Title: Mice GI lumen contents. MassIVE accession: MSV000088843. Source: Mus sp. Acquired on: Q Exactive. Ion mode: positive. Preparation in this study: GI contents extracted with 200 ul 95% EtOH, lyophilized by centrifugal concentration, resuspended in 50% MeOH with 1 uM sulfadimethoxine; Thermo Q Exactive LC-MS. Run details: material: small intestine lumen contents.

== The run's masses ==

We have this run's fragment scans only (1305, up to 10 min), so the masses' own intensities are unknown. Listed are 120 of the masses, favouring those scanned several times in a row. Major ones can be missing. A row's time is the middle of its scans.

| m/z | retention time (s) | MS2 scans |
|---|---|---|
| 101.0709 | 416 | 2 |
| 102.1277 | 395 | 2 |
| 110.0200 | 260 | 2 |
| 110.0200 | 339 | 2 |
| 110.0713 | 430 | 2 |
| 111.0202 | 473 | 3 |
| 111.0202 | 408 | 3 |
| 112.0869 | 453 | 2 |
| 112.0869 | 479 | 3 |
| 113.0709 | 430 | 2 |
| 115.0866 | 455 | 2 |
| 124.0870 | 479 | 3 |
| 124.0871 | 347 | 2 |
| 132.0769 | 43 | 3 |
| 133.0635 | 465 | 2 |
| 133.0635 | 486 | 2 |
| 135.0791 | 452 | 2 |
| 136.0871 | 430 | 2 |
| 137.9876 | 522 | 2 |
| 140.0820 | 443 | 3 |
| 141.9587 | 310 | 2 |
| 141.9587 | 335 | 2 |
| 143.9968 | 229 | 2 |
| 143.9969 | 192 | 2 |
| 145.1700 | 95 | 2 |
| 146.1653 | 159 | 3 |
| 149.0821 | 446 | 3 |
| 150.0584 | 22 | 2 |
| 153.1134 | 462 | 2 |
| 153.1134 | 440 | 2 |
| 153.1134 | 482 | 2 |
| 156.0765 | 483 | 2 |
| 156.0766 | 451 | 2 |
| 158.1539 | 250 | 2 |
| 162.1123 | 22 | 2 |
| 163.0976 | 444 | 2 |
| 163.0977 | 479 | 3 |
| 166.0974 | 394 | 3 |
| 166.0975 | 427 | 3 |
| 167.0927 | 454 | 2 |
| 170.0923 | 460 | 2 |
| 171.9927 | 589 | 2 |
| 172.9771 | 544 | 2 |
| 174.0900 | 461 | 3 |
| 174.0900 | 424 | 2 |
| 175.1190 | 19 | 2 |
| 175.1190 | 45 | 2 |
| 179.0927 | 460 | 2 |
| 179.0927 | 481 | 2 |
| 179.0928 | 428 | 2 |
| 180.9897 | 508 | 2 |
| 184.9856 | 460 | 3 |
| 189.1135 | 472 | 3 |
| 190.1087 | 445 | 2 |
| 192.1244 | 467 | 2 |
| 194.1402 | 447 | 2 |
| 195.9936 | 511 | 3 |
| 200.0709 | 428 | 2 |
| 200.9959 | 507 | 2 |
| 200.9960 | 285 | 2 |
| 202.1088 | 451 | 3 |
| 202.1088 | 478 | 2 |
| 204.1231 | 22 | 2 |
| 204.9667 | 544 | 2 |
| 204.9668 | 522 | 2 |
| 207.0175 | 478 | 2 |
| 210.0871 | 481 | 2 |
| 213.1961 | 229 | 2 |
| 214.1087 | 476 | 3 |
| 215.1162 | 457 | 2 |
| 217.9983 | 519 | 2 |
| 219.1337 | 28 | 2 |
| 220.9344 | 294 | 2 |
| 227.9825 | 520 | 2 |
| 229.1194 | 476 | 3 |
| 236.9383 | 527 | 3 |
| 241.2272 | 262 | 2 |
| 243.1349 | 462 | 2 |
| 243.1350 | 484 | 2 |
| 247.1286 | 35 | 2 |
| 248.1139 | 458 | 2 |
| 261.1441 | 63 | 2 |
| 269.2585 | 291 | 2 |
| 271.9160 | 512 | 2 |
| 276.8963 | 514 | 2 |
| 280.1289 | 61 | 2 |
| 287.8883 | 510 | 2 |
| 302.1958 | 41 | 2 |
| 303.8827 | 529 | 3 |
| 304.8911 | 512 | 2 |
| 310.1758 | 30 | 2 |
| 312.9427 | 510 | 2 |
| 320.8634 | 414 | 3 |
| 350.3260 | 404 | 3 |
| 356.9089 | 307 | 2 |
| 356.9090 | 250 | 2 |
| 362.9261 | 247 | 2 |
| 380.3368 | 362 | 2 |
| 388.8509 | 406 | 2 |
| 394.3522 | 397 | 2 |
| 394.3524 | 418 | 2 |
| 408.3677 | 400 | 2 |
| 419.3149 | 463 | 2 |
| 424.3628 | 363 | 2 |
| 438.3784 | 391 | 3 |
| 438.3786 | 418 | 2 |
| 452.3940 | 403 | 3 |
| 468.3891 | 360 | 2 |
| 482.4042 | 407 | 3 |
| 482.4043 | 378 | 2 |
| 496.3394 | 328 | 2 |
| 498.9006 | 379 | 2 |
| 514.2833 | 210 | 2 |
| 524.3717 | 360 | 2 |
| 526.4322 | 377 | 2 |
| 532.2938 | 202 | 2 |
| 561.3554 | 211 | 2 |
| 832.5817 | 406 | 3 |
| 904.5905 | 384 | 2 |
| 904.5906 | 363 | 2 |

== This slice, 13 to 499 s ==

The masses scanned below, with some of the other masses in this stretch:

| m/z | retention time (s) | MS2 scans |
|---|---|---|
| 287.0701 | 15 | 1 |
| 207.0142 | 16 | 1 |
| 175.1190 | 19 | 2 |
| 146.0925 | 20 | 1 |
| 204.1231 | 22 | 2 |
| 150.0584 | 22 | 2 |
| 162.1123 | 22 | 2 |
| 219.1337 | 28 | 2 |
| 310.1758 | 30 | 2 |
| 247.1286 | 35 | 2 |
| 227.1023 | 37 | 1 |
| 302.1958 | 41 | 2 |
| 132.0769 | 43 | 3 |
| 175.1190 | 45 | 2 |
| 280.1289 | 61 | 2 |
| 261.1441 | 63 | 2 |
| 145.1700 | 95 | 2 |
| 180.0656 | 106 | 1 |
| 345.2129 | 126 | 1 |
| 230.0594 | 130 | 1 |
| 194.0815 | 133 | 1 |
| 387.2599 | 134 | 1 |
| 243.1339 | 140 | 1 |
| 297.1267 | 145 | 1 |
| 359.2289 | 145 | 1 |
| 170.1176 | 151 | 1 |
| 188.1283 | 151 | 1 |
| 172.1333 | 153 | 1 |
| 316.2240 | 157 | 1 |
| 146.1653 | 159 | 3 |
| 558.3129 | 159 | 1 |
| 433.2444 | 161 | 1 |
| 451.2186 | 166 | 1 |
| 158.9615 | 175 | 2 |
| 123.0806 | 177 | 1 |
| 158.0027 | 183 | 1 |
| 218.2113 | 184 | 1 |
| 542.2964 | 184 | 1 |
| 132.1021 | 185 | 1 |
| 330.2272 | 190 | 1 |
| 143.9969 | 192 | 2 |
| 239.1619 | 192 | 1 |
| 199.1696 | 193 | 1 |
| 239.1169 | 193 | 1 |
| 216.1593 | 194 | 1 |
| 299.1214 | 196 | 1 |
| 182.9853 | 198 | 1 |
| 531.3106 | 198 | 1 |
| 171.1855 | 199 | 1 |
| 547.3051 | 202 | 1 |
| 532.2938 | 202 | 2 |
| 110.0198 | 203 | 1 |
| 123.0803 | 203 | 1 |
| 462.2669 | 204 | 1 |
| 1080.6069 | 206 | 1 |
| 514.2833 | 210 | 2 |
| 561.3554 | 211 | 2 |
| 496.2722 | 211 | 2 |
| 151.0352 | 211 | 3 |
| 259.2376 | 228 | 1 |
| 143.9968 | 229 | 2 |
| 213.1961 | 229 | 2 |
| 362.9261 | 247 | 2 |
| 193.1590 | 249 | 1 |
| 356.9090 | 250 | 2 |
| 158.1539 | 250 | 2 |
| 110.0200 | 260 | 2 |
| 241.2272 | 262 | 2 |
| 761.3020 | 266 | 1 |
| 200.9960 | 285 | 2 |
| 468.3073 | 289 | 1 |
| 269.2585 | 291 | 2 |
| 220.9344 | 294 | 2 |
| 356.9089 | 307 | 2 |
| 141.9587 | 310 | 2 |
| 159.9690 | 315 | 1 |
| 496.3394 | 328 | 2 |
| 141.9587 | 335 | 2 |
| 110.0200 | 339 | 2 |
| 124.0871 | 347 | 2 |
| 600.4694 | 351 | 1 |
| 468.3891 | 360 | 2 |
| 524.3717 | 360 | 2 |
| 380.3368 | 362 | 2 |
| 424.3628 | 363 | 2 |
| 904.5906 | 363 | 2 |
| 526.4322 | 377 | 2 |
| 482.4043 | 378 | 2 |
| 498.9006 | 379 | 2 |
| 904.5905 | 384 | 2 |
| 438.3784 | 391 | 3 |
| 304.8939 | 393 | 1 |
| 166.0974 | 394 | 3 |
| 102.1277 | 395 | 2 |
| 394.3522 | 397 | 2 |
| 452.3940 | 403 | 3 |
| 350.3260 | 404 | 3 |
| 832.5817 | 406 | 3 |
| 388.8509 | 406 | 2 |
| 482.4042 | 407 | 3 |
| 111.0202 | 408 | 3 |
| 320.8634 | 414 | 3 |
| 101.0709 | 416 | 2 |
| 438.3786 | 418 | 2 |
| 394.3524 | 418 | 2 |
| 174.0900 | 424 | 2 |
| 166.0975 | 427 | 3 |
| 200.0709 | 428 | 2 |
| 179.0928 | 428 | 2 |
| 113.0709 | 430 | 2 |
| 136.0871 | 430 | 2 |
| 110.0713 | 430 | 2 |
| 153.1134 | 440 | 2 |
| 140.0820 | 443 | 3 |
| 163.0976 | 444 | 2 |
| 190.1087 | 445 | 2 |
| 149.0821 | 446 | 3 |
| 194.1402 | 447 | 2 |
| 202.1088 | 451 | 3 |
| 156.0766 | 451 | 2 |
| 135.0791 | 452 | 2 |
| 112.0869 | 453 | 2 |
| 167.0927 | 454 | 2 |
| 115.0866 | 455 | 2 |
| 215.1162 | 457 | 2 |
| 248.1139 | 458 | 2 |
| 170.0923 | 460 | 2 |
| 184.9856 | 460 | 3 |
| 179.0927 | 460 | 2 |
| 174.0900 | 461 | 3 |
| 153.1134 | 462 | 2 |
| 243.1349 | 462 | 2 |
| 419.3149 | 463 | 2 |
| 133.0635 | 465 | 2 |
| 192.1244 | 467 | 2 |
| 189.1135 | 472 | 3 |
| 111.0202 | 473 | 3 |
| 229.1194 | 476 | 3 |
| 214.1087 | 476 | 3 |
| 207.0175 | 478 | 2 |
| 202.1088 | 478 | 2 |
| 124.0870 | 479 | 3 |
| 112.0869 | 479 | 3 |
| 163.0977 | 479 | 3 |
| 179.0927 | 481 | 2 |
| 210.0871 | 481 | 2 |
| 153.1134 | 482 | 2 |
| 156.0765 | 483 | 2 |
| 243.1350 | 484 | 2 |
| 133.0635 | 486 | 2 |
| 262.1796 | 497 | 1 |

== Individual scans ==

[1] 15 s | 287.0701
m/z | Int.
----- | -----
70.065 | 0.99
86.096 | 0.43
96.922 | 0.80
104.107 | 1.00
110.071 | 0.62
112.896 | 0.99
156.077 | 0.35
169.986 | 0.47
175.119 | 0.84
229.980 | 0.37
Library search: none. No confident formula. Small ions: 86.096 C5H12N+, 70.065 C4H8N+. Often a marker: 86.096 (leucine or isoleucine immonium), 70.065 (proline immonium); isomers are possible.

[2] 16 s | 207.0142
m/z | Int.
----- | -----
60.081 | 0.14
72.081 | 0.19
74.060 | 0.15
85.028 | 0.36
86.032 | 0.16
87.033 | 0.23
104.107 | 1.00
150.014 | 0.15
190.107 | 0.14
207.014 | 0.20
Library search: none. No confident formula.

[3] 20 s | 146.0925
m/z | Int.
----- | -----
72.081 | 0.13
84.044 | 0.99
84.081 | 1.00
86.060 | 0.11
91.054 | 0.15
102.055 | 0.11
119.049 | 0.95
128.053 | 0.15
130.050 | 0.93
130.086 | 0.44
C5H12N3O2+; most likely C5H11N3O2 as [M+H]+. No structure assigned. Much of the strong signal is not assigned to this ion.

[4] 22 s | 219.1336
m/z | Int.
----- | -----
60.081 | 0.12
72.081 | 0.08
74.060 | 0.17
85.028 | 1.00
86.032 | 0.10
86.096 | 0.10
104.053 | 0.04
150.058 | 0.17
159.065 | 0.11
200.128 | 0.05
C9H19N2O4+; most likely C9H18N2O4 as [M+H]+. No structure assigned.
Peaks:
  60.081 C3H10N+
  72.081 C4H10N+
  74.060 C3H8NO+
  85.028 C4H5O2+
  86.096 C5H12N+
  159.065 C7H11O4+ loss of C2H8N2

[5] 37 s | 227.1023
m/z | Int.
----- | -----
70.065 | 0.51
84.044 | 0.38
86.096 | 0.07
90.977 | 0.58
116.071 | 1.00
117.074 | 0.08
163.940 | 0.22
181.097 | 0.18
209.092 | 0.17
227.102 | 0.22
Tentatively PyroGlu-Pro, O=C1CCC(C(=O)N2CCCC2C(=O)O)N1 or a related isomer (C10H14N2O4, [M+H]+).
Peaks:
  70.065 C4H8N+
  84.044 C4H6NO+
  86.096 C5H12N+
  116.071 C5H10NO2+
  181.097 C9H13N2O2+ loss of CH2O2
  209.092 C10H13N2O3+ loss of H2O
  227.102 C10H15N2O4+ (precursor)
Structure candidates, most likely first:
  0.14 PyroGlu-Pro, O=C1CCC(C(=O)N2CCCC2C(=O)O)N1 as [M+H]+
  0.05 CC1=NC(C(=O)N2CCCC2C(=O)O)CO1 as [M+H]+
  0.05 Glu-Pro, NC(CCC(=O)O)C(=O)N1CCCC1C(=O)O as [M+H-H2O]+
  0.76 other

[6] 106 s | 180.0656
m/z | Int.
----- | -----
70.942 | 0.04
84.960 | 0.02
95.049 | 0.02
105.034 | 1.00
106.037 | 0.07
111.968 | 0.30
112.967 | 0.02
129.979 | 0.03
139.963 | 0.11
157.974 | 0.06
Ion formula C9H10NO3+; adduct and structure open.
Peaks:
  105.034 C7H5O+ loss of C2H5NO2

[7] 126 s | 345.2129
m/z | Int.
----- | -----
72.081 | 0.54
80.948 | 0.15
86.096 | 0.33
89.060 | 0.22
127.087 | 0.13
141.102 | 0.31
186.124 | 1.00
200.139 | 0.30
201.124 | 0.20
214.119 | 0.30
C15H29N4O5+; most likely C15H28N4O5 as [M+H]+. No structure assigned.
Peaks:
  72.081 C4H10N+
  86.096 C5H12N+
  89.060 C4H9O2+
  127.087 C6H11N2O+
  141.102 C7H13N2O+
  186.124 C8H16N3O2+
  200.139 C9H18N3O2+
  201.124 C9H17N2O3+
  214.119 C9H16N3O3+
Structure candidates for C15H28N4O5 [M+H]+, most likely first:
  0.11 Asn-Val-Ile, CCC(C)C(NC(=O)C(NC(=O)C(N)CC(N)=O)C(C)C)C(=O)O
  0.05 Asn-Val-Leu, CC(C)CC(NC(=O)C(NC(=O)C(N)CC(N)=O)C(C)C)C(=O)O
  0.84 other

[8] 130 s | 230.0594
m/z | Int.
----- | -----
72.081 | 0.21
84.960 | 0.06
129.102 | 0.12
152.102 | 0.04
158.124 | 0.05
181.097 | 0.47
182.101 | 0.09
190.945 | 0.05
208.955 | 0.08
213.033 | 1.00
Ion formula C8H12N3O3S+; adduct and structure open. Another ion of the same compound would help confirm this.
Peaks:
  72.081 C4H10N+
  213.033 C8H9N2O3S+ loss of NH3

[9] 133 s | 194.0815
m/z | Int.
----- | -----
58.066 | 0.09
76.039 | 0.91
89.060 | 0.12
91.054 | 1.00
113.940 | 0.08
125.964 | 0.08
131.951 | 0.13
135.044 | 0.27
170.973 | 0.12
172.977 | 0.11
Likely Phenylacetylglycine, O=C(O)CNC(=O)Cc1ccccc1 (C10H11NO3, [M+H]+). Likely class: Carboxylic acids and derivatives.
Peaks:
  58.066 C3H8N+
  76.039 C2H6NO2+
  89.060 C4H9O2+
  91.054 C7H7+ benzyl/tropylium
  135.044 C8H7O2+ loss of C2H5NO
Structure candidates for C10H11NO3 [M+H]+, most likely first:
  0.89 Phenylacetylglycine, O=C(O)CNC(=O)Cc1ccccc1
  0.11 other

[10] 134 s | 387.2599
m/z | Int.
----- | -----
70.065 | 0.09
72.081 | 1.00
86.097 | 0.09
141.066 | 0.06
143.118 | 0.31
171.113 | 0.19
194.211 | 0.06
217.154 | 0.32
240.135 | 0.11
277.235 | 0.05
C18H35N4O5+; most likely C18H34N4O5 as [M+H]+. No structure assigned. Likely class: Polypeptides.
Peaks:
  70.065 C4H8N+
  72.081 C4H10N+
  86.097 C5H12N+
  141.066 C6H9N2O2+
  143.118 C7H15N2O+
  171.113 C8H15N2O2+
  217.154 C10H21N2O3+
  240.135 C11H18N3O3+

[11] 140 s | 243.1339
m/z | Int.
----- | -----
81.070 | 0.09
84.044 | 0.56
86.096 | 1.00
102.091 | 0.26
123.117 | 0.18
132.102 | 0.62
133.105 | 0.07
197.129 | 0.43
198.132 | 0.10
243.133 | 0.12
Ion formula C11H19N2O4+; adduct and structure open.
Peaks:
  81.070 C6H9+
  84.044 C4H6NO+
  86.096 C5H12N+
  102.091 C5H12NO+
  123.117 C9H15+
  132.102 C6H14NO2+
  197.129 C10H17N2O2+ loss of CH2O2
  243.133 C11H19N2O4+ (precursor)

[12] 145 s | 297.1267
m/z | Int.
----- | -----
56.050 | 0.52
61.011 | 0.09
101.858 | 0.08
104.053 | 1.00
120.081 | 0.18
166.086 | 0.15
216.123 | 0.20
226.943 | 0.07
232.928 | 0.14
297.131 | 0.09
Tentative: H-Met-Phe-OH (C14H20N2O3S, [M+H]+), CSCCC(N)C(=O)NC(Cc1ccccc1)C(=O)O, or a close isomer.
Peaks:
  56.050 C3H6N+
  61.011 C2H5S+
  104.053 C4H10NS+
  120.081 C8H10N+
  166.086 C9H12NO2+

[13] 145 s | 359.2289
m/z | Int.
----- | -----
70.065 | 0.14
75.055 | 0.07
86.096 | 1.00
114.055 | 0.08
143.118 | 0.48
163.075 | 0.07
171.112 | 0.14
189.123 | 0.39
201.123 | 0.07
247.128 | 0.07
C16H31N4O5+; most likely C16H30N4O5 as [M+H]+. No structure assigned.
Peaks:
  70.065 C4H8N+
  75.055 C2H7N2O+
  86.096 C5H12N+
  114.055 C5H8NO2+
  143.118 C7H15N2O+
  163.075 C10H11O2+
  171.112 C8H15N2O2+
  189.123 C8H17N2O3+
  201.123 C9H17N2O3+
  247.128 C10H19N2O5+

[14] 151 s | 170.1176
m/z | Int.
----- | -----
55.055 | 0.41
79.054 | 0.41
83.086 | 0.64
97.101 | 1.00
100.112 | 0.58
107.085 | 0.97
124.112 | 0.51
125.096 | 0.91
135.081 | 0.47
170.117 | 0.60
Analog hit: Azelaic acid | O=C(O)CCCCCCCC(=O)O | [M+H-H2O]+ | delta -0.9840 | +HN -O. (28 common, 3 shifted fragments) Ion formula C9H16NO2+. The link is tentative.
Peaks:
  55.055 C4H7+
  79.054 C6H7+ loss of C3H9NO2
  83.086 C6H11+ loss of C3H5NO2
  97.101 C7H13+ loss of C2H3NO2
  100.112 C6H14N+ loss of C3H2O2
  107.085 C8H11+ loss of CH5NO2
  124.112 C8H14N+ loss of CH2O2
  125.096 C8H13O+ loss of CH3NO
  135.081 C9H11O+ loss of H2O + NH3
  170.117 C9H16NO2+ (precursor)

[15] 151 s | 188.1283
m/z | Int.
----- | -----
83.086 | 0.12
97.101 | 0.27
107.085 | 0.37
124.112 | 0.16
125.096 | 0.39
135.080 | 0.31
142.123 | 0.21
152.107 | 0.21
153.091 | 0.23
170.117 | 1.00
Tentatively 9-amino-9-oxononanoic acid, NC(=O)CCCCCCCC(=O)O (C9H17NO3, [M+H]+). Likely class: Fatty Acyls.
Peaks:
  83.086 C6H11+
  97.101 C7H13+ loss of C2H5NO3
  107.085 C8H11+
  124.112 C8H14N+ loss of CH2O2 + H2O
  125.096 C8H13O+ loss of CH5NO2
  135.080 C9H11O+ loss of 2 H2O + NH3
  142.123 C8H16NO+ loss of CH2O2
  152.107 C9H14NO+ loss of 2 H2O
  153.091 C9H13O2+ loss of H2O + NH3
  170.117 C9H16NO2+ loss of H2O
Structure candidates for C9H17NO3 [M+H]+, most likely first:
  0.52 9-amino-9-oxononanoic acid, NC(=O)CCCCCCCC(=O)O
  0.07 8-amino-7-oxononanoic acid, CC(N)C(=O)CCCCCC(=O)O
  0.05 8-amino-2-methyl-8-oxooctanoic acid, CC(CCCCCC(N)=O)C(=O)O
  0.36 other

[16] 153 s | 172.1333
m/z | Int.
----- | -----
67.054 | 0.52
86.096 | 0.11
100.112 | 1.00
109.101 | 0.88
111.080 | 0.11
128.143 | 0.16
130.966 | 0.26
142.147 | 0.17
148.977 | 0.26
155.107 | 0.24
Ion formula C9H18NO2+; adduct and structure open.
Peaks:
  67.054 C5H7+
  109.101 C8H13+ loss of CH5NO2
  111.080 C7H11O+ loss of C2H7NO
  155.107 C9H15O2+ loss of NH3

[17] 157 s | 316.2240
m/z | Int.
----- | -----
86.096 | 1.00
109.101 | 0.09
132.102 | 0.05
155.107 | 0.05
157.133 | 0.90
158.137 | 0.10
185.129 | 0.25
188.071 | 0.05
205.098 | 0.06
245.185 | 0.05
C15H30N3O4+; most likely C15H29N3O4 as [M+H]+. No structure assigned.
Peaks:
  86.096 C5H12N+
  109.101 C8H13+
  132.102 C6H14NO2+
  155.107 C9H15O2+
  157.133 C8H17N2O+
  185.129 C9H17N2O2+
Structure candidates for C15H29N3O4 [M+H]+, most likely first:
  0.08 Ala-Ile-Ile, CCC(C)C(NC(=O)C(NC(=O)C(C)N)C(C)CC)C(=O)O
  0.06 Ala-Ile-Leu, CCC(C)C(NC(=O)C(C)N)C(=O)NC(CC(C)C)C(=O)O
  0.05 Ala-Leu-Ile, CCC(C)C(NC(=O)C(CC(C)C)NC(=O)C(C)N)C(=O)O
  0.03 Ala-Leu-Leu, CC(C)CC(NC(=O)C(CC(C)C)NC(=O)C(C)N)C(=O)O
  0.78 other

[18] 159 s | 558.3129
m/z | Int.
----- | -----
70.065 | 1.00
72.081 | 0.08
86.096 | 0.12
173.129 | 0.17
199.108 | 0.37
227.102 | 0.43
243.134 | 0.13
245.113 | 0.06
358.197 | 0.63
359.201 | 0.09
C25H44N5O9+; most likely C25H43N5O9 as [M+H]+. No structure assigned.
Peaks:
  70.065 C4H8N+
  72.081 C4H10N+
  86.096 C5H12N+
  173.129 C8H17N2O2+
  199.108 C9H15N2O3+
  227.102 C10H15N2O4+
  243.134 C11H19N2O4+
  245.113 C10H17N2O5+
  358.197 C16H28N3O6+

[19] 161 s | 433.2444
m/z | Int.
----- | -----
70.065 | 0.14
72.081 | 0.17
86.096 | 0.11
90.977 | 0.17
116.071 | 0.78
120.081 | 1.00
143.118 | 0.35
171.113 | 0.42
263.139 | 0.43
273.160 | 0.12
C22H33N4O5+; most likely C22H32N4O5 as [M+H]+. No structure assigned. Likely class: Polypeptides.
Peaks:
  70.065 C4H8N+
  72.081 C4H10N+
  86.096 C5H12N+
  116.071 C5H10NO2+
  120.081 C8H10N+
  143.118 C7H15N2O+
  171.113 C8H15N2O2+
  263.139 C14H19N2O3+
  273.160 C16H21N2O2+
Structure candidates for C22H32N4O5 [M+H]+, most likely first:
  0.14 CC(N)C(=O)NC(C(=O)NC(Cc1ccccc1)C(=O)N1CCCC1C(=O)O)C(C)C (in silico)
  0.86 other

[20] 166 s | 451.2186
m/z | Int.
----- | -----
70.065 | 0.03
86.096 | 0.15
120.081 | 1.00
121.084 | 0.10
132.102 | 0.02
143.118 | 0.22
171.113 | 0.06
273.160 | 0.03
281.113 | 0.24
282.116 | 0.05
C21H31N4O7+; most likely C21H30N4O7 as [M+H]+. No structure assigned.
Peaks:
  86.096 C5H12N+
  120.081 C8H10N+
  143.118 C7H15N2O+
  171.113 C8H15N2O2+
  281.113 C13H17N2O5+

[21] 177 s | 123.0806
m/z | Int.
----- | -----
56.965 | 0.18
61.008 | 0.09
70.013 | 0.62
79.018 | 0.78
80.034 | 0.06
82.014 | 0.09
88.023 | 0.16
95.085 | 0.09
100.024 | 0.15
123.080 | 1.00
C8H11O+; most likely C8H10O as [M+H]+. No structure assigned.

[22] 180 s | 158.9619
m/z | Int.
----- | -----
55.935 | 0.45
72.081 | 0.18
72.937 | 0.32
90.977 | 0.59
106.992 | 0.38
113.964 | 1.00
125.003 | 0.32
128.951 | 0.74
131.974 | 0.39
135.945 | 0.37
Reads as salt cluster ion.

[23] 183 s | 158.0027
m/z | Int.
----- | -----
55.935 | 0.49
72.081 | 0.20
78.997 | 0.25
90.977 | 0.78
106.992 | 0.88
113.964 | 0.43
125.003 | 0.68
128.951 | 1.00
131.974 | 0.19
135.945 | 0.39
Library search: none. No confident formula.

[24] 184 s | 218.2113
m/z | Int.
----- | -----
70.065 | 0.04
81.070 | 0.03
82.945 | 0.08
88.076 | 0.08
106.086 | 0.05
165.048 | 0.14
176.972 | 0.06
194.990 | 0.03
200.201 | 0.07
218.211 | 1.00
Ion formula C12H28NO2+; adduct and structure open.

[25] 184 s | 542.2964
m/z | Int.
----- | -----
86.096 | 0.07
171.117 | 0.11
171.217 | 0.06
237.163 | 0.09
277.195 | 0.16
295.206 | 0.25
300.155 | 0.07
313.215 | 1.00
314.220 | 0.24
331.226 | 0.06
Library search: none. No confident formula. Small ions: 171.117 C13H15+, 86.096 C5H12N+.

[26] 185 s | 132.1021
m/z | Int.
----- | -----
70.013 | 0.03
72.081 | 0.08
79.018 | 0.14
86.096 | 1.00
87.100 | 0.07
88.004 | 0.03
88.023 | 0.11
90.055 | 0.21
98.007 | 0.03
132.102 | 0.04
C6H14NO2+; most likely C6H13NO2 as [M+H]+. No structure assigned. This scan alone may not settle the call.
Peaks:
  72.081 C4H10N+ loss of C2H4O2
  86.096 C5H12N+ loss of CH2O2
  90.055 C3H8NO2+ loss of C3H6
  132.102 C6H14NO2+ (precursor)
Structure candidates for C6H13NO2 [M+H]+, most likely first:
  0.45 Leucine, CC(C)CC(N)C(=O)O
  0.07 Isoleucine, CCC(C)C(N)C(=O)O
  0.03 Norleucine, CCCCC(N)C(=O)O
  0.45 other

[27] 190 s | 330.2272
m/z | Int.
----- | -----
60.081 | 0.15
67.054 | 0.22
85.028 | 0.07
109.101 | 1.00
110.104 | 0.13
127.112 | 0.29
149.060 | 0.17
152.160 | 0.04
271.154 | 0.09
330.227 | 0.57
C17H32NO5+; most likely C17H31NO5 as [M+H]+. No structure assigned.
Peaks:
  60.081 C3H10N+
  67.054 C5H7+
  85.028 C4H5O2+
  109.101 C8H13+
  127.112 C8H15O+
  149.060 C9H9O2+
  271.154 C14H23O5+ loss of C3H9N
  330.227 C17H32NO5+ (precursor)

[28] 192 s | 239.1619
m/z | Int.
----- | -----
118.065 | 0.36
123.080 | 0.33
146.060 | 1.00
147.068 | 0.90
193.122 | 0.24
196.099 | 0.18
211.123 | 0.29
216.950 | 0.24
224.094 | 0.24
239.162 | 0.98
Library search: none. No confident formula.

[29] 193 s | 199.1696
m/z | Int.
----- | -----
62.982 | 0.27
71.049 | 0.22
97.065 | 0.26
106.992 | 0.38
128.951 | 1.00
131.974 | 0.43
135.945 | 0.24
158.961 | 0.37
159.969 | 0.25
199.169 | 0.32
C12H23O2+; most likely C12H22O2 as [M+H]+. No structure assigned. Much of the strong signal is not assigned to this ion.

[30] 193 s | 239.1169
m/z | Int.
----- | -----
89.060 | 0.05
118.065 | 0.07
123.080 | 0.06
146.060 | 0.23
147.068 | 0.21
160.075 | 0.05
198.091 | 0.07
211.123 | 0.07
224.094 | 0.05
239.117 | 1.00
C15H15N2O+; most likely C15H14N2O as [M+H]+. No structure assigned. This scan alone may not settle the call.
Peaks:
  118.065 C8H8N+
  123.080 C8H11O+
  146.060 C9H8NO+ loss of C6H7N
  147.068 C9H9NO+•
  160.075 C10H10NO+ loss of C5H5N
  198.091 C13H12NO+ loss of C2H3N
  211.123 C14H15N2+ loss of CO
  224.094 C14H12N2O+•
  239.117 C15H15N2O+ (precursor)

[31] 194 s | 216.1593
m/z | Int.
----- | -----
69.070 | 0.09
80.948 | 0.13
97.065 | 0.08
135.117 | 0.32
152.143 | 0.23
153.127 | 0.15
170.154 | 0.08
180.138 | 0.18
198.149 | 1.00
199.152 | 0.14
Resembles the [M+H]+ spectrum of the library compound (CCCC(C)CC(CN)CC(=O)O, m/z 188.1645); the precursor differs by +CO. (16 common, 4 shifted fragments) So [M+H]+ of C11H21NO3. The scaffold is a hypothesis.
Peaks:
  69.070 C5H9+
  97.065 C6H9O+
  135.117 C10H15+
  152.143 C10H18N+ loss of CH2O2 + H2O
  153.127 C10H17O+ loss of CH5NO2
  170.154 C10H20NO+ loss of CH2O2
  180.138 C11H18NO+ loss of 2 H2O
  198.149 C11H20NO2+ loss of H2O

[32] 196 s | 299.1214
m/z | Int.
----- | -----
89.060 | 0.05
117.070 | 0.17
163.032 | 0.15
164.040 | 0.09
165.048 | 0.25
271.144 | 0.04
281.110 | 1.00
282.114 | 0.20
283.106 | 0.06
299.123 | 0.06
C17H19N2OS+; most likely C17H18N2OS as [M+H]+. No structure assigned. Likely class: Benzimidazoles.
Peaks:
  117.070 C9H9+
  163.032 C8H7N2S+
  165.048 C8H9N2S+
  281.110 C17H17N2S+ loss of H2O
  299.123 C17H19N2OS+ (precursor)
Structure candidates for C17H18N2OS [M+H]+, most likely first:
  0.23 Cc1ccc2nc(SCC(C)(O)c3ccccc3)[nH]c2c1
  0.77 other

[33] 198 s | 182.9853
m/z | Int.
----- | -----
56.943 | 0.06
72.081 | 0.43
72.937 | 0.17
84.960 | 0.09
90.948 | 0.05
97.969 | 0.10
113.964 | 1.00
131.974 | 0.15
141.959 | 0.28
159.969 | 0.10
Probably not a sample metabolite as such: iron adduct ion, FeC5H7N2O2+.

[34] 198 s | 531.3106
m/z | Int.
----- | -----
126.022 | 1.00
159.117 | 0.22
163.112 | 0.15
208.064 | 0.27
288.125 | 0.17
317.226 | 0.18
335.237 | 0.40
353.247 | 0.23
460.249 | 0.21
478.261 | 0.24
Tentative composition C26H47N2O7S+.
Peaks:
  126.022 C2H8NO3S+
  159.117 C12H15+
  163.112 C11H15O+
  208.064 C7H14NO4S+
  460.249 C23H40O7S+•
  478.261 C26H40NO5S+ loss of 2 H2O + NH3
Structure candidates for C26H43NO7S [M+NH4]+, most likely first:
  0.14 CC(CCC(=O)NCCS(=O)(=O)O)C1CCC2C3C(=O)C(O)C4CC(O)CCC4(C)C3CCC12C (in silico)
  0.86 other

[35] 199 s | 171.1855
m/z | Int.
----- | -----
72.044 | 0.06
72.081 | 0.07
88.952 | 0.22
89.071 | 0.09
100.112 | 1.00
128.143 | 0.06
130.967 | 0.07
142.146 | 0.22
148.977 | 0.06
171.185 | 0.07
C10H23N2+; most likely C10H22N2 as [M+H]+. No structure assigned.
Peaks:
  72.081 C4H10N+ loss of C6H13N
  100.112 C6H14N+ loss of C4H9N
  128.143 C8H18N+ loss of C2H5N
  171.185 C10H23N2+ (precursor)
Structure candidates for C10H22N2 [M+H]+, most likely first:
  0.17 N,N,N',N'-tetraethylethene-1,2-diamine, CCN(C=CN(CC)CC)CC
  0.83 other

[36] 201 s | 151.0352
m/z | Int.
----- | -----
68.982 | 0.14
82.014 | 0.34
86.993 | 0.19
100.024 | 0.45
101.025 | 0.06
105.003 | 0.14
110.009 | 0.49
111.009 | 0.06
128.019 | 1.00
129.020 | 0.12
Probably not a sample metabolite as such: magnesium adduct ion, MgC5H7N2O2+.

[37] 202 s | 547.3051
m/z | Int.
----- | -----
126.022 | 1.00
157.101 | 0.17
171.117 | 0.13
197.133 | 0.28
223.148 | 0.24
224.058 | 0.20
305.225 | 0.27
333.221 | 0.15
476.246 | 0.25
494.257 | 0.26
C26H47N2O8S+; most likely C26H43NO8S as [M+NH4]+. No structure assigned. Likely class: Steroids and steroid derivatives.
Peaks:
  126.022 C2H8NO3S+
  157.101 C12H13+
  171.117 C13H15+
  197.133 C15H17+
  224.058 C7H14NO5S+
  476.246 C26H38NO5S+
  494.257 C26H40NO6S+ loss of 2 H2O + NH3
Structure candidates for C26H43NO8S [M+NH4]+, most likely first:
  0.10 CC(C=CC(=O)NCCS(=O)(=O)O)C1CCC2C3C(O)C(O)C4CC(O)CCC4(C)C3CC(O)C12C
  0.90 other

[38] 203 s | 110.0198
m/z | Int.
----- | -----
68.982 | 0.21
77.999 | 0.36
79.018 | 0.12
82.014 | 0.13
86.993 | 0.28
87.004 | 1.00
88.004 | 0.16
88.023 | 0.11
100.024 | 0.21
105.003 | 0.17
Reads as inorganic or metal-containing ion.

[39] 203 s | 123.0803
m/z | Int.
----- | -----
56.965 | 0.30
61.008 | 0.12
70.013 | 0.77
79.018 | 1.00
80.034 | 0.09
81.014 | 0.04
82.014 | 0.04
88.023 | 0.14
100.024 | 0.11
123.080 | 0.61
C8H11O+; most likely C8H10O as [M+H]+. No structure assigned.

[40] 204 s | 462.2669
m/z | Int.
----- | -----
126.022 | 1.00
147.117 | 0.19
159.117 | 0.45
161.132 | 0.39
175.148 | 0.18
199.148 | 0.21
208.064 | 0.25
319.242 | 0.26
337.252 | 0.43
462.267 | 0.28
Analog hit: taurohyocholic acid | CC(CCC(=O)NCCS(=O)(=O)O)C1CCC2C3C(O)C(O)C4CC(O)CCC4(C)C3CCC12C | [M+H-2H2O]+ | delta -18.0106 | -H2O. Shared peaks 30, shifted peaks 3. That gives C26H40NO4S+. The link is tentative.
Peaks:
  126.022 C2H8NO3S+
  147.117 C11H15+
  159.117 C12H15+
  161.132 C12H17+
  175.148 C13H19+
  199.148 C15H19+
  208.064 C7H14NO4S+
  319.242 C24H31+
  337.252 C24H33O+
  462.267 C26H40NO4S+ (precursor)

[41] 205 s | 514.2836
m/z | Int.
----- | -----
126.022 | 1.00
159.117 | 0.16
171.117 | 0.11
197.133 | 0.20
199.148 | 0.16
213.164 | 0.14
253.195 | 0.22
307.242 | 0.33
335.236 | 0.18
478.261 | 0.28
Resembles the [M+H]+ spectrum of (((3a,7a,22S)-3,7,22-trihydroxy-24-oxocholan-24-yl)amino)ethanesulfonic acid (CC(CC(O)C(=O)NCCS(=O)(=O)O)C1CCC2C3C(O)CC4CC(O)CCC4(C)C3CCC12C, m/z 516.2990); the precursor differs by -H2. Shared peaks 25, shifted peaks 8. So [M+H]+ of C26H43NO7S. The link is tentative.
Peaks:
  126.022 C2H8NO3S+
  159.117 C12H15+
  171.117 C13H15+
  197.133 C15H17+
  199.148 C15H19+
  213.164 C16H21+
  253.195 C19H25+
  335.236 C24H31O+

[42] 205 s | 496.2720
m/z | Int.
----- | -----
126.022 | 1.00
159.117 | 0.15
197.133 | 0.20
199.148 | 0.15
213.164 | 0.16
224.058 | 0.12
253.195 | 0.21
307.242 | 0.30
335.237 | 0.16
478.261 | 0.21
Elutes with scan 41, and the two masses fit one molecule, C26H43NO7S, as [M+H]+ there and [M+H-H2O]+ here. That would make the ion C26H42NO6S+.
Peaks:
  126.022 C2H8NO3S+
  159.117 C12H15+
  197.133 C15H17+
  199.148 C15H19+
  213.164 C16H21+
  224.058 C7H14NO5S+
  335.237 C24H31O+

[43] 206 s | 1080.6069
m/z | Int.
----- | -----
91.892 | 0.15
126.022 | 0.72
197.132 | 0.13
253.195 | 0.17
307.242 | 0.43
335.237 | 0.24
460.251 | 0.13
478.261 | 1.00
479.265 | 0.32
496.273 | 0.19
C52H94N3O16S2+; most likely C26H45NO8S as [2M+NH4]+. No structure assigned. Another ion of the same compound would help confirm this.
Peaks:
  126.022 C2H8NO3S+
  197.132 C15H17+
  253.195 C19H25+

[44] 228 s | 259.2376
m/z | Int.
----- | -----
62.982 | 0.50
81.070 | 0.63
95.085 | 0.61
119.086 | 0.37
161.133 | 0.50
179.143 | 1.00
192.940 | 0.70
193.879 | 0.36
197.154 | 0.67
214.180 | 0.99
Tentative composition C14H31N2O2+. Another ion of the same compound would help confirm this. Much of the strong signal is not assigned to this ion.

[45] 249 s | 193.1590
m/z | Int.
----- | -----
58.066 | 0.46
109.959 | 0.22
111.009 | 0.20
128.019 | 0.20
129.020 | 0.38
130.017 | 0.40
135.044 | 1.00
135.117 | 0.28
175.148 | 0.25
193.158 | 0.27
Tentative composition C13H21O+. This scan alone may not settle the call. Much of the strong signal is not assigned to this ion.

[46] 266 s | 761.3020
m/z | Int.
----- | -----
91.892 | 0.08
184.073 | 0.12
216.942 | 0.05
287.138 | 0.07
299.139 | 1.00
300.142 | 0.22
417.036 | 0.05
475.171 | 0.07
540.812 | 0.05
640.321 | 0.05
C39H45N4O12+; most likely C39H44N4O12 as [M+H]+. No structure assigned. Likely class: Tetrapyrroles and derivatives.
Peaks:
  287.138 C16H19N2O3+
  299.139 C17H19N2O3+
  475.171 C23H27N2O9+
Structure candidates for C39H44N4O12 [M+H]+, most likely first:
  0.16 Bilirubin glucuronide, C=CC1=C(C)C(=Cc2[nH]c(Cc3[nH]c(C=C4NC(=O)C(C)=C4C=C)c(C)c3CCC(=O)O)c(CCC(=O)OC3OC(C(=O)O)C(O)C(O)C3O)c2C)NC1=O
  0.15 mono(glucosyluronic acid)bilirubin, C=CC1=C(C)C(=Cc2[nH]c(Cc3[nH]c(C=C4NC(=O)C(C)=C4C=C)c(C)c3CCC(=O)OC3OC(C(=O)O)C(O)C(O)C3O)c(CCC(=O)O)c2C)NC1=O
  0.05 C=CC1=C(C)C(=Cc2[nH]c(Cc3[nH]c(C=C4NC(=O)C(C)=C4C=C)c(C)c3CCC(=O)O)c(CCC(=O)OC3C(O)OC(C(=O)O)C(O)C3O)c2C)NC1=O
  0.64 other

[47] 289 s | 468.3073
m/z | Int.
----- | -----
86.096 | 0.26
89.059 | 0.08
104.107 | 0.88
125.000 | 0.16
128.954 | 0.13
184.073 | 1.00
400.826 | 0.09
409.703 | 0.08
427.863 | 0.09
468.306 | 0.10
Lipid: LPC 14:0 (C22H46NO7P, [M+H]+).
Peaks:
  86.096 C5H12N+
  89.059 C4H9O2+
  104.107 C5H14NO+
  125.000 C2H6O4P+
  184.073 C5H15NO4P+
  468.306 C22H47NO7P+ (precursor)

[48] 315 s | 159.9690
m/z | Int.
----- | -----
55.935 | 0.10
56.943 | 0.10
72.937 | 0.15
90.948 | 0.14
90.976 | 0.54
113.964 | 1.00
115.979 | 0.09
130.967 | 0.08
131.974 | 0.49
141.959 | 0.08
Reads as inorganic or metal-containing ion.

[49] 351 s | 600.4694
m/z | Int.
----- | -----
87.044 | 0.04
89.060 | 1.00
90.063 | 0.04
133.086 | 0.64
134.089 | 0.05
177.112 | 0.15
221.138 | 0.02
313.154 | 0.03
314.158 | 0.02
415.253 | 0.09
Likely Polidocanol, CCCCCCCCCCCCOCCOCCOCCOCCOCCOCCOCCOCCOCCO or a close isomer (C30H62O10, [M+NH4]+).
Peaks:
  87.044 C4H7O2+
  89.060 C4H9O2+
  133.086 C6H13O3+
  177.112 C8H17O4+
  415.253 C18H39O10+

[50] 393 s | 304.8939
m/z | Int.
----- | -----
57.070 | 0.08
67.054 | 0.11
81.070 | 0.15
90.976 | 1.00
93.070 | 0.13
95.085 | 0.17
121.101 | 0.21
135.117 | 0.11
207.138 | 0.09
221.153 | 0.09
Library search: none. No confident formula. Small ions: 95.085 C7H11+, 93.070 C7H9+, 81.070 C6H9+, 67.054 C5H7+, 57.070 C4H9+.

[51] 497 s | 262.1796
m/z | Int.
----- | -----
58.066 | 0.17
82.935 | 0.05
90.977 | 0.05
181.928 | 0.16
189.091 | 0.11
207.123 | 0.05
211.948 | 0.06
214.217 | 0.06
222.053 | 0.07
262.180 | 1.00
Tentative composition C16H24NO2+.

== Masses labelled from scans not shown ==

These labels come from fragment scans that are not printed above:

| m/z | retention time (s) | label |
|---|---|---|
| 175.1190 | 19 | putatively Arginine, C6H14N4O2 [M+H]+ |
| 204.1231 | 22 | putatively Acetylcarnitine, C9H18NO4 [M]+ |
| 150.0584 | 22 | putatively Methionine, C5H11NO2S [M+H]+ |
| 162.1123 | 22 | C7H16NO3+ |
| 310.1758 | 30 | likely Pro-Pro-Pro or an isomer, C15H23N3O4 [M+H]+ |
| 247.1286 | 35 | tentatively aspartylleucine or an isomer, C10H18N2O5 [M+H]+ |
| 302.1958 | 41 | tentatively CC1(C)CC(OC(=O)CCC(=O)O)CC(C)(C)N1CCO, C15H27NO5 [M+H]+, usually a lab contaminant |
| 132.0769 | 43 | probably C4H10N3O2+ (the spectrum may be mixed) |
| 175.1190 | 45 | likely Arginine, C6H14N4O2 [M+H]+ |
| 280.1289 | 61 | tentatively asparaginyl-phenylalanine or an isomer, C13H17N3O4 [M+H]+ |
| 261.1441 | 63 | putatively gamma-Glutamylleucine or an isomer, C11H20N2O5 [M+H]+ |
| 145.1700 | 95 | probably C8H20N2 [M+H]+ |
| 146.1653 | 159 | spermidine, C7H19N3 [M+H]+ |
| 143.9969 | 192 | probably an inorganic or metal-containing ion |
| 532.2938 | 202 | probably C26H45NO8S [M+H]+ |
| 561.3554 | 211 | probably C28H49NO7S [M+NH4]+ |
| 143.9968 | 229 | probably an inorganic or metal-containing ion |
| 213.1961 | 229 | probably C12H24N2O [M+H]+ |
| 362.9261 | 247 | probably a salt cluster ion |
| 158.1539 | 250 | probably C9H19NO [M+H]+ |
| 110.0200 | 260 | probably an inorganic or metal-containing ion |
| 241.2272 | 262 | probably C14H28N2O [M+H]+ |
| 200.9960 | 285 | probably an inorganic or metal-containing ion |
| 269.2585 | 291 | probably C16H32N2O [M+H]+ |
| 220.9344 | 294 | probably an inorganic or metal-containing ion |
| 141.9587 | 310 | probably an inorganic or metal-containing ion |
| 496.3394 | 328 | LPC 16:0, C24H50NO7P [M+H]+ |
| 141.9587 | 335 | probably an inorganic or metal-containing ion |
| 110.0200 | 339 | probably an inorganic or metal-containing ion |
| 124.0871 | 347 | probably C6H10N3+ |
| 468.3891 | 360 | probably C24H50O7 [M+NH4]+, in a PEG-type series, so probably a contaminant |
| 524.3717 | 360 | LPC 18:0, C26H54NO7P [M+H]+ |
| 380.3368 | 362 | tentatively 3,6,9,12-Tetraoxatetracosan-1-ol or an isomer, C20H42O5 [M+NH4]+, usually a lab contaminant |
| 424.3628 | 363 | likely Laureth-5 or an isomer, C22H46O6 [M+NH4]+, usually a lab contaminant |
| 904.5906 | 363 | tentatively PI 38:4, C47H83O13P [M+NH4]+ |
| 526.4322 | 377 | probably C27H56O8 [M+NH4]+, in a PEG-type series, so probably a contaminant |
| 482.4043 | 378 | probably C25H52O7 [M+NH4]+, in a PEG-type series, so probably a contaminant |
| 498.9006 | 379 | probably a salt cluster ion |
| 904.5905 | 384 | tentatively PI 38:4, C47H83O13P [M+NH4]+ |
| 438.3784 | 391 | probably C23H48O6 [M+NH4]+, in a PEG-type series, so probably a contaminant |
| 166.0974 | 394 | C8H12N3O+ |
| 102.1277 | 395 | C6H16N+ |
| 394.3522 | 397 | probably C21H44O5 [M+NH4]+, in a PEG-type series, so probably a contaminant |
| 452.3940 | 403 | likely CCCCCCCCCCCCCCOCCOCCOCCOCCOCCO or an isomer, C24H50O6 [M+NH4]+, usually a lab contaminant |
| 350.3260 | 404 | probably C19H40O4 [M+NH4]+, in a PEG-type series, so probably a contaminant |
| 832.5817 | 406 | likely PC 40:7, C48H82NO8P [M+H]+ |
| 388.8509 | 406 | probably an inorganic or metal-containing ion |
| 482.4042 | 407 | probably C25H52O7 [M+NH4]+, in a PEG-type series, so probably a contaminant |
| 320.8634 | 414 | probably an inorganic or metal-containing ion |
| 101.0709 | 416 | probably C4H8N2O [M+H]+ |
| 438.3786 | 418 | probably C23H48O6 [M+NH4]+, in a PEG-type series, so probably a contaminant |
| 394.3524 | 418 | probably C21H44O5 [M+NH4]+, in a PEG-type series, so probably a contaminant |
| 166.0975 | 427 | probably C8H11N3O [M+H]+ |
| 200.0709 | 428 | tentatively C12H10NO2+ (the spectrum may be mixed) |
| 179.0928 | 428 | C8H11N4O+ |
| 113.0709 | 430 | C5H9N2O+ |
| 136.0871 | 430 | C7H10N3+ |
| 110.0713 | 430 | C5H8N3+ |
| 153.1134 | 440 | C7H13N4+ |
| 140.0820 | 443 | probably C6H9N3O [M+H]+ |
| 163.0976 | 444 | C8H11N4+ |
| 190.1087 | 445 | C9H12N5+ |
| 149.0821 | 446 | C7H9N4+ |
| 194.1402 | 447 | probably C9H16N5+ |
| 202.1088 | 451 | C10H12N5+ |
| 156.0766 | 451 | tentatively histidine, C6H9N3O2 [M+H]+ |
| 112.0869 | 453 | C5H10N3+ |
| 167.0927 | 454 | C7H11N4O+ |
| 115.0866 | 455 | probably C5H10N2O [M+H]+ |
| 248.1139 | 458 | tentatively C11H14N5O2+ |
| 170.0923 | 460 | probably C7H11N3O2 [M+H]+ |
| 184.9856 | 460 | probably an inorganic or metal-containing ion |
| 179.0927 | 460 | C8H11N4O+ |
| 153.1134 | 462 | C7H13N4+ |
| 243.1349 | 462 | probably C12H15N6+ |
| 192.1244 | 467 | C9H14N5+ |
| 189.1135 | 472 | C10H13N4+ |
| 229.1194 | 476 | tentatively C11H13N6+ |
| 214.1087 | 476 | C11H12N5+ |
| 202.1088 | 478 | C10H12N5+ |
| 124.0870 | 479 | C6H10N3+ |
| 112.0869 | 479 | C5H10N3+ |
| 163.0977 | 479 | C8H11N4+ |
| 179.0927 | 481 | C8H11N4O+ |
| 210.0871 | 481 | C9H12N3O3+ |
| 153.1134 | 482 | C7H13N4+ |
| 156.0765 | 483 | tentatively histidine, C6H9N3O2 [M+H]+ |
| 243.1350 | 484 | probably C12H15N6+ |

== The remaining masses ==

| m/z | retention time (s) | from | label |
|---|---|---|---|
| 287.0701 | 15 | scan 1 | unassigned |
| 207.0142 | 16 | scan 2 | unassigned |
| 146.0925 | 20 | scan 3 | probably C5H11N3O2 [M+H]+ (the spectrum may be mixed) |
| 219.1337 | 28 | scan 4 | probably C9H18N2O4 [M+H]+ |
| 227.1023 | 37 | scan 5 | tentatively PyroGlu-Pro or an isomer, C10H14N2O4 [M+H]+ |
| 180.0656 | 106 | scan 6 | C9H10NO3+ |
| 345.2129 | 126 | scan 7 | probably C15H28N4O5 [M+H]+ |
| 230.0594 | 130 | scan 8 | probably C8H12N3O3S+ |
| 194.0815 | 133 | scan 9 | likely Phenylacetylglycine, C10H11NO3 [M+H]+ |
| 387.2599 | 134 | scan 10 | probably C18H34N4O5 [M+H]+ |
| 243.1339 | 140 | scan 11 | C11H19N2O4+ |
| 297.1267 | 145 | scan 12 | tentatively H-Met-Phe-OH or an isomer, C14H20N2O3S [M+H]+ |
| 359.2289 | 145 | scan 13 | probably C16H30N4O5 [M+H]+ |
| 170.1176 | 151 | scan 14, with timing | probably [M+H-H2O]+ of the molecule that gives 188.1283 (tentatively 9-amino-9-oxononanoic acid) |
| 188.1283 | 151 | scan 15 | tentatively 9-amino-9-oxononanoic acid, C9H17NO3 [M+H]+ |
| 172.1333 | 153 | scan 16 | C9H18NO2+ |
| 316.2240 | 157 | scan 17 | probably C15H29N3O4 [M+H]+ |
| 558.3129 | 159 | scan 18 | probably C25H43N5O9 [M+H]+ |
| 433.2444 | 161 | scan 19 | probably C22H32N4O5 [M+H]+ |
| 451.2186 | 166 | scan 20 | probably C21H30N4O7 [M+H]+ |
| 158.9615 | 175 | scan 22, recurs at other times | probably a salt cluster ion (perhaps background, or a peak's tail) |
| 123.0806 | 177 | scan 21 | probably C8H10O [M+H]+ |
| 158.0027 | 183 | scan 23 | unassigned |
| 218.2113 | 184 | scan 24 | probably C12H28NO2+ |
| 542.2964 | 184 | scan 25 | unassigned |
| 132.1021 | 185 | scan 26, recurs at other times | probably C6H13NO2 [M+H]+ (perhaps background, or a peak's tail) |
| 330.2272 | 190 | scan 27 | probably C17H31NO5 [M+H]+ |
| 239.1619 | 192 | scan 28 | unassigned |
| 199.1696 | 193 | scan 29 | probably C12H22O2 [M+H]+ (the spectrum may be mixed) |
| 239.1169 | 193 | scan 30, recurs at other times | probably C15H14N2O [M+H]+ (perhaps background, or a peak's tail) |
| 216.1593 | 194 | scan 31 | probably C11H21NO3 [M+H]+ |
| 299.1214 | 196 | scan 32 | probably C17H18N2OS [M+H]+ |
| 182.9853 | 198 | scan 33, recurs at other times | probably an iron adduct ion (perhaps background, or a peak's tail) |
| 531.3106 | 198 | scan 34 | tentatively C26H47N2O7S+ |
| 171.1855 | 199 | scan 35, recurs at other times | probably C10H22N2 [M+H]+ (perhaps background, or a peak's tail) |
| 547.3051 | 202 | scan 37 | probably C26H43NO8S [M+NH4]+ |
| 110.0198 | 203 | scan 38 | probably an inorganic or metal-containing ion |
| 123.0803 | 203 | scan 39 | probably C8H10O [M+H]+ |
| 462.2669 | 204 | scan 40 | C26H40NO4S+ |
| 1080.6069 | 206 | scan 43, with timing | probably [2M+NH4]+ of the molecule that gives 532.2938 (C26H45NO8S) |
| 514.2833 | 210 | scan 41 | probably C26H43NO7S [M+H]+ |
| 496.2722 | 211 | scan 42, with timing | probably [M+H-H2O]+ of the molecule that gives 514.2833 (C26H43NO7S) |
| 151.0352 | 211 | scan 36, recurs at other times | probably a magnesium adduct ion (perhaps background, or a peak's tail) |
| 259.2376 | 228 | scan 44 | tentatively C14H31N2O2+ (the spectrum may be mixed) |
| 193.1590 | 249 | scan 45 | tentatively C13H21O+ (the spectrum may be mixed) |
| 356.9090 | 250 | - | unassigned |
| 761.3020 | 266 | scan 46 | probably C39H44N4O12 [M+H]+ |
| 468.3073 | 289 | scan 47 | LPC 14:0, C22H46NO7P [M+H]+ |
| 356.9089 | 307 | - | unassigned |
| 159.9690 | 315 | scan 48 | probably an inorganic or metal-containing ion |
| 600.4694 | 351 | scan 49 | likely Polidocanol or an isomer, C30H62O10 [M+NH4]+, usually a lab contaminant |
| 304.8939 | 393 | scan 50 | unassigned |
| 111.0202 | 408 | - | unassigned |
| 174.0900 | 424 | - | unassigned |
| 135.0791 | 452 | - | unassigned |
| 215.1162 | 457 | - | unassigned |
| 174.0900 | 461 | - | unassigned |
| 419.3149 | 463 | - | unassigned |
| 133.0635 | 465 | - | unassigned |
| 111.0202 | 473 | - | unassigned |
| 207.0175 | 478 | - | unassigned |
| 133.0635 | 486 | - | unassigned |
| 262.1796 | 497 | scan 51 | tentatively C16H24NO2+ |

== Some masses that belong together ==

- At 151 s, 2 masses probably come from one molecule, tentatively 9-amino-9-oxononanoic acid (C9H17NO3): 188.1283 [M+H]+ and 170.1176 [M+H-H2O]+.
- At 202 s, 2 masses probably come from one molecule, C26H45NO8S: 532.2938 [M+H]+ and 1080.6069 [2M+NH4]+.
- At 210 s, 2 masses probably come from one molecule, C26H43NO7S: 514.2833 [M+H]+ and 496.2722 [M+H-H2O]+.